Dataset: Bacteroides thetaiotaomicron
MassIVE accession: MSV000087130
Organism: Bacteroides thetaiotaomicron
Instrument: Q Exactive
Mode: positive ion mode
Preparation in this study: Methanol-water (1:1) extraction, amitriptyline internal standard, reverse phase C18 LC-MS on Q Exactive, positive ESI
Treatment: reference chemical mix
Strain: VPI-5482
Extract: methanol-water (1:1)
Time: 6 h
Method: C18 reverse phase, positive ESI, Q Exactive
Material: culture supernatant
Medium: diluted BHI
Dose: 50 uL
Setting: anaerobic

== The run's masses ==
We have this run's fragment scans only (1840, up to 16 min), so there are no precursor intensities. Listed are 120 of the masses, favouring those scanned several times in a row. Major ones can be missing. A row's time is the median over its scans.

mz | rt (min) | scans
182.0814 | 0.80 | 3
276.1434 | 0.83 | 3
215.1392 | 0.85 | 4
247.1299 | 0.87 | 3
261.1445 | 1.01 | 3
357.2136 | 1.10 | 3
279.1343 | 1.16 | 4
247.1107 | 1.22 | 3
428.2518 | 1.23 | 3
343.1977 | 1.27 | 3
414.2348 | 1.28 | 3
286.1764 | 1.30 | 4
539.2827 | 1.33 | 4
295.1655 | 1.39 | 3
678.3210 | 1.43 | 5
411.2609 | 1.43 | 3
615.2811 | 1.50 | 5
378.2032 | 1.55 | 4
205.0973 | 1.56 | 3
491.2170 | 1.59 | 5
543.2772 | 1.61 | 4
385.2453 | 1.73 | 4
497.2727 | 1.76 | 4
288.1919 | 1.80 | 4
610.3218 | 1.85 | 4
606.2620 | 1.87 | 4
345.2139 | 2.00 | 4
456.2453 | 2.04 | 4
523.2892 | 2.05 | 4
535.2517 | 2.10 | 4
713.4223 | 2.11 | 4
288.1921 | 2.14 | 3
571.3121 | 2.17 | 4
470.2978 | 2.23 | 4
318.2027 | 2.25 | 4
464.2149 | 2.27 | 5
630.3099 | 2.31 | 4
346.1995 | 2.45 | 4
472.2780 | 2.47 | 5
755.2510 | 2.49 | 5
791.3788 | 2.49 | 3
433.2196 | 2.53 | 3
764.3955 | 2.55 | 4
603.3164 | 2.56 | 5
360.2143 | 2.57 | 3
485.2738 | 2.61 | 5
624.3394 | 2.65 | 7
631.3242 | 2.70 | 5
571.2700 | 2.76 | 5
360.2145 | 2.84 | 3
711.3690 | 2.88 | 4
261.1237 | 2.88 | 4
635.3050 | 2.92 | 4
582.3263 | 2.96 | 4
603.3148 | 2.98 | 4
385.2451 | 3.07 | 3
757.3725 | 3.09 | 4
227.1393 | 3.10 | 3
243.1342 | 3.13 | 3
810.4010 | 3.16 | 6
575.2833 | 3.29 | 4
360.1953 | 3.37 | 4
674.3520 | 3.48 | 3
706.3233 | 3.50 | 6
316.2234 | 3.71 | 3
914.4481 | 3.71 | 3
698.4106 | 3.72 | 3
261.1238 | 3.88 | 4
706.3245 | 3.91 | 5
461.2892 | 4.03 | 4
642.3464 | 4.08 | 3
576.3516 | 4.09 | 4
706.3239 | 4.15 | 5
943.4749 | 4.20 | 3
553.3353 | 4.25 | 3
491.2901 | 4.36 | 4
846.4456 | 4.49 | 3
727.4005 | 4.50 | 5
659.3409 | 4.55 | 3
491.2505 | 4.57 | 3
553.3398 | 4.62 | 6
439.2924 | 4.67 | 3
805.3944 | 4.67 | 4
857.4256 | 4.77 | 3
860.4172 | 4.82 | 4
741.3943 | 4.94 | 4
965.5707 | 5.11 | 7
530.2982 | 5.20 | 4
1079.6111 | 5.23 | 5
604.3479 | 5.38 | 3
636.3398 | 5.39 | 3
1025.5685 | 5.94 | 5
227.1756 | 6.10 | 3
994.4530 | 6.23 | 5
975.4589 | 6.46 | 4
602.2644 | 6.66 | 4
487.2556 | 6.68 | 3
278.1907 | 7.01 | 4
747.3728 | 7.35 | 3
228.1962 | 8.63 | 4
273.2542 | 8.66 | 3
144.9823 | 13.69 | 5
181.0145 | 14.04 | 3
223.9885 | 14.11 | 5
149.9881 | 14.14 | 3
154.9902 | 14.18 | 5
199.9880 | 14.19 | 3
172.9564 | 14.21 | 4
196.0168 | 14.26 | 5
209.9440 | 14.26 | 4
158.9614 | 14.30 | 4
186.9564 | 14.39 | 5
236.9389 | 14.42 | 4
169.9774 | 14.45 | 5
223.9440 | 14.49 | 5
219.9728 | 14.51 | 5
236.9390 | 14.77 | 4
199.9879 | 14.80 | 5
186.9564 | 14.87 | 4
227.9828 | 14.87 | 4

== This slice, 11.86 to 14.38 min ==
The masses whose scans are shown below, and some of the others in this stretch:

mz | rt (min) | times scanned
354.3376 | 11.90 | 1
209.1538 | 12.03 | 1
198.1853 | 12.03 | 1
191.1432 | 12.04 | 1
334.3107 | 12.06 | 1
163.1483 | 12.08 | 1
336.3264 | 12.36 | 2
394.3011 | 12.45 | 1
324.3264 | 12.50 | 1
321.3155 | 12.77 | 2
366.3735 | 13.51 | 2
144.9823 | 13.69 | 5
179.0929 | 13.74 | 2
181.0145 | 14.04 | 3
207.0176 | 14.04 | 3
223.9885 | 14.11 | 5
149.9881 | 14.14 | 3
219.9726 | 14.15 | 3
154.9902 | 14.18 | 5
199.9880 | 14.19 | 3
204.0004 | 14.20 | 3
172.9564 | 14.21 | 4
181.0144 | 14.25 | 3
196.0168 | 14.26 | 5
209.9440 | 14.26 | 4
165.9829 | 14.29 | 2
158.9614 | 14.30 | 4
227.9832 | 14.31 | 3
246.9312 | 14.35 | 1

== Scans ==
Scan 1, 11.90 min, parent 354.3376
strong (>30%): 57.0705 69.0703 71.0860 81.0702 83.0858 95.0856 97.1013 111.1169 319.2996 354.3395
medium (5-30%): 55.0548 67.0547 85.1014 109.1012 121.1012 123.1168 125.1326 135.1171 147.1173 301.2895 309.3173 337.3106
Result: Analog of FA 22:1 amide; mass difference +15.9949, +O. That gives C22H43NO2 ([M+H]+). Treat the relationship as a lead only.
Peak assignments:
354.3395: C22H44NO2+ precursor
337.3106: C22H41O2+ (loss of NH3)
319.2996: C22H39O+ (loss of H2O + NH3)
135.1171: C10H15+
125.1326: C9H17+
123.1168: C9H15+
121.1012: C9H13+
111.1169: C8H15+
109.1012: C8H13+
97.1013: C7H13+
95.0856: C7H11+
85.1014: C6H13+
83.0858: C6H11+
81.0702: C6H9+
71.0860: C5H11+
69.0703: C5H9+
67.0547: C5H7+
57.0705: C4H9+
55.0548: C4H7+

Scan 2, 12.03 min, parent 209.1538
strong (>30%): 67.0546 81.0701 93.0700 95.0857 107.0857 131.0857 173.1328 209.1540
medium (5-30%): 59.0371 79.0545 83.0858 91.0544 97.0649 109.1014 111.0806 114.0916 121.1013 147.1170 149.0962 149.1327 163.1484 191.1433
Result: The ion is C13H21O2+.
Peak assignments:
209.1540: C13H21O2+ precursor
191.1433: C13H19O+ (loss of H2O)
173.1328: C13H17+ (loss of 2 H2O)
163.1484: C12H19+ (loss of CH2O2)
149.1327: C11H17+ (loss of C2H4O2)
149.0962: C10H13O+ (loss of C3H8O)
147.1170: C11H15+ (loss of C2H6O2)
131.0857: C10H11+
121.1013: C9H13+ (loss of C4H8O2)
111.0806: C7H11O+ (loss of C6H10O)
109.1014: C8H13+
107.0857: C8H11+
97.0649: C6H9O+
95.0857: C7H11+
93.0700: C7H9+
91.0544: C7H7+
83.0858: C6H11+
81.0701: C6H9+
79.0545: C6H7+
67.0546: C5H7+

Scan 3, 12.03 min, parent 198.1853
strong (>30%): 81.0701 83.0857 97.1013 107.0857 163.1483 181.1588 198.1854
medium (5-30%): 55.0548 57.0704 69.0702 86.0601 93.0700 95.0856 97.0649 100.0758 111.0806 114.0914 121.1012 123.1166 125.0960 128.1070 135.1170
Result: The ion is C12H24NO+.
Peak assignments:
198.1854: C12H24NO+ precursor
181.1588: C12H21O+ (loss of NH3)
163.1483: C12H19+ (loss of H2O + NH3)
135.1170: C10H15+
128.1070: C7H14NO+ (loss of C5H10)
125.0960: C8H13O+ (loss of C4H11N)
123.1166: C9H15+ (loss of C3H9NO)
121.1012: C9H13+
114.0914: C6H12NO+ (loss of C6H12)
111.0806: C7H11O+ (loss of C5H13N)
107.0857: C8H11+
100.0758: C5H10NO+ (loss of C7H14)
97.1013: C7H13+
97.0649: C6H9O+
95.0856: C7H11+
93.0700: C7H9+
86.0601: C4H8NO+
83.0857: C6H11+
81.0701: C6H9+
69.0702: C5H9+
57.0704: C4H9+
55.0548: C4H7+

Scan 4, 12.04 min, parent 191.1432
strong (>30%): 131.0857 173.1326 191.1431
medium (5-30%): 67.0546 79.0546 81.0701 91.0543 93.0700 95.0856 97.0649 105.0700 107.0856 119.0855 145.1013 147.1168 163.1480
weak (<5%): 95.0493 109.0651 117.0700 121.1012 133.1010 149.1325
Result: The ion is C13H19O+.
Peak assignments:
191.1431: C13H19O+ precursor
173.1326: C13H17+ (loss of H2O)
163.1480: C12H19+ (loss of CO)
149.1325: C11H17+ (loss of C2H2O)
147.1168: C11H15+ (loss of C2H4O)
145.1013: C11H13+ (loss of C2H6O)
133.1010: C10H13+ (loss of C3H6O)
131.0857: C10H11+ (loss of C3H8O)
121.1012: C9H13+ (loss of C4H6O)
119.0855: C9H11+ (loss of C4H8O)
117.0700: C9H9+ (loss of C4H10O)
109.0651: C7H9O+ (loss of C6H10)
107.0856: C8H11+ (loss of C5H8O)
105.0700: C8H9+ (loss of C5H10O)
97.0649: C6H9O+ (loss of C7H10)
95.0856: C7H11+ (loss of C6H8O)
95.0493: C6H7O+ (loss of C7H12)
93.0700: C7H9+ (loss of C6H10O)
91.0543: C7H7+
81.0701: C6H9+
79.0546: C6H7+
67.0546: C5H7+

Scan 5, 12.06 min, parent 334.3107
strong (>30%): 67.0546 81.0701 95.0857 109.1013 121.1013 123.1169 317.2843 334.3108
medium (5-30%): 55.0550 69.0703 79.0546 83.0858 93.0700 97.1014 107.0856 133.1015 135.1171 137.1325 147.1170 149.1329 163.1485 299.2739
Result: The ion is C22H40NO+. Class: Fatty Acyls.
Peak assignments:
334.3108: C22H40NO+ precursor
317.2843: C22H37O+ (loss of NH3)
299.2739: C22H35+ (loss of H2O + NH3)
163.1485: C12H19+
149.1329: C11H17+
147.1170: C11H15+
137.1325: C10H17+
135.1171: C10H15+
133.1015: C10H13+
123.1169: C9H15+
121.1013: C9H13+
109.1013: C8H13+
107.0856: C8H11+
97.1014: C7H13+
95.0857: C7H11+
93.0700: C7H9+
83.0858: C6H11+
81.0701: C6H9+
79.0546: C6H7+
69.0703: C5H9+
67.0546: C5H7+
55.0550: C4H7+

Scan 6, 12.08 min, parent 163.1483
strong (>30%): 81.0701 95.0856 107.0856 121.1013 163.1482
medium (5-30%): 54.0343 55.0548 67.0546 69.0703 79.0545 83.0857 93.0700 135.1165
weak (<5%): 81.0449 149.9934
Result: The ion is C12H19+.
Peak assignments:
163.1482: C12H19+ precursor
135.1165: C10H15+ (loss of C2H4)
121.1013: C9H13+ (loss of C3H6)
107.0856: C8H11+ (loss of C4H8)
95.0856: C7H11+ (loss of C5H8)
93.0700: C7H9+ (loss of C5H10)
83.0857: C6H11+ (loss of C6H8)
81.0701: C6H9+ (loss of C6H10)
79.0545: C6H7+ (loss of C6H12)
69.0703: C5H9+ (loss of C7H10)
67.0546: C5H7+ (loss of C7H12)
55.0548: C4H7+

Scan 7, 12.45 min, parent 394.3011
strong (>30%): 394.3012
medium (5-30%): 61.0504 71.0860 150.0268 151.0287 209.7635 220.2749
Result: Tentative composition C22H42NaO4+. The selected precursor is its M+1 isotope peak.

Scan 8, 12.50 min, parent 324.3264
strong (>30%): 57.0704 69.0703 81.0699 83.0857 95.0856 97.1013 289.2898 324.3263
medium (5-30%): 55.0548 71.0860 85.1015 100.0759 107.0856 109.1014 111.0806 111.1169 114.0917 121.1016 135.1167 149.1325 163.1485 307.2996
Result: Probably FA 21:1 amide, C21H41NO, as [M+H]+.
Peak assignments:
324.3263: C21H42NO+ precursor
307.2996: C21H39O+ (loss of NH3)
289.2898: C21H37+ (loss of H2O + NH3)
163.1485: C12H19+
149.1325: C11H17+
135.1167: C10H15+
121.1016: C9H13+
114.0917: C6H12NO+
111.1169: C8H15+
111.0806: C7H11O+
109.1014: C8H13+
107.0856: C8H11+
100.0759: C5H10NO+
97.1013: C7H13+
95.0856: C7H11+
85.1015: C6H13+
83.0857: C6H11+
81.0699: C6H9+
71.0860: C5H11+
69.0703: C5H9+
57.0704: C4H9+
55.0548: C4H7+

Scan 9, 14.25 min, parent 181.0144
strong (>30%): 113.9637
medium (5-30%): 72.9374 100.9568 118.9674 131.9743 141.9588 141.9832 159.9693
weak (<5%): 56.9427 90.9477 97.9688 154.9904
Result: Reads as inorganic or metal-containing ion.

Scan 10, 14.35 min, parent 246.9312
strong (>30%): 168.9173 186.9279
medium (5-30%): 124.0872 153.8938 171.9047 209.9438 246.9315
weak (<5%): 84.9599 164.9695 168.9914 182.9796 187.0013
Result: Reads as inorganic or metal-containing ion.

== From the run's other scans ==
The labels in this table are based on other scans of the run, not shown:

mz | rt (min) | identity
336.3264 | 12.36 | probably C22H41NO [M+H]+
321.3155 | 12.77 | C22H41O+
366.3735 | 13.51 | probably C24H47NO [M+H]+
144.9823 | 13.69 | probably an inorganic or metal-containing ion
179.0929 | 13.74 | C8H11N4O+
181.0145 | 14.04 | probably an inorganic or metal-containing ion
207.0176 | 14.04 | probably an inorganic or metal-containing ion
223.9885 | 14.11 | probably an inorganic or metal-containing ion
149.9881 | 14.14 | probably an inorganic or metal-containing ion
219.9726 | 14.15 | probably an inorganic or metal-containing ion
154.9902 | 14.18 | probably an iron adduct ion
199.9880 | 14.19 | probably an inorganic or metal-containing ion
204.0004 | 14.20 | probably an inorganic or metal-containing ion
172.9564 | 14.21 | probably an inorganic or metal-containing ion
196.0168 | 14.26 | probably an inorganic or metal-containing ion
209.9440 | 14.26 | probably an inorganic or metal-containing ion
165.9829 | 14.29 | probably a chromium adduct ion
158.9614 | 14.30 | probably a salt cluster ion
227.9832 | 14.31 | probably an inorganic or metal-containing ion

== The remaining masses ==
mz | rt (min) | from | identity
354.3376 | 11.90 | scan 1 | probably C22H43NO2 [M+H]+
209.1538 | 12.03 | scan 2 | C13H21O2+
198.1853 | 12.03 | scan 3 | C12H24NO+
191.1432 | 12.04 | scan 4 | C13H19O+
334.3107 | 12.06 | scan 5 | C22H40NO+
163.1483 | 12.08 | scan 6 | C12H19+
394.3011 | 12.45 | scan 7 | perhaps an isotope peak of C22H42NaO4+
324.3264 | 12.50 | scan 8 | likely FA 21:1 amide, C21H41NO [M+H]+
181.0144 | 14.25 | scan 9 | probably an inorganic or metal-containing ion
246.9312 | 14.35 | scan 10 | probably an inorganic or metal-containing ion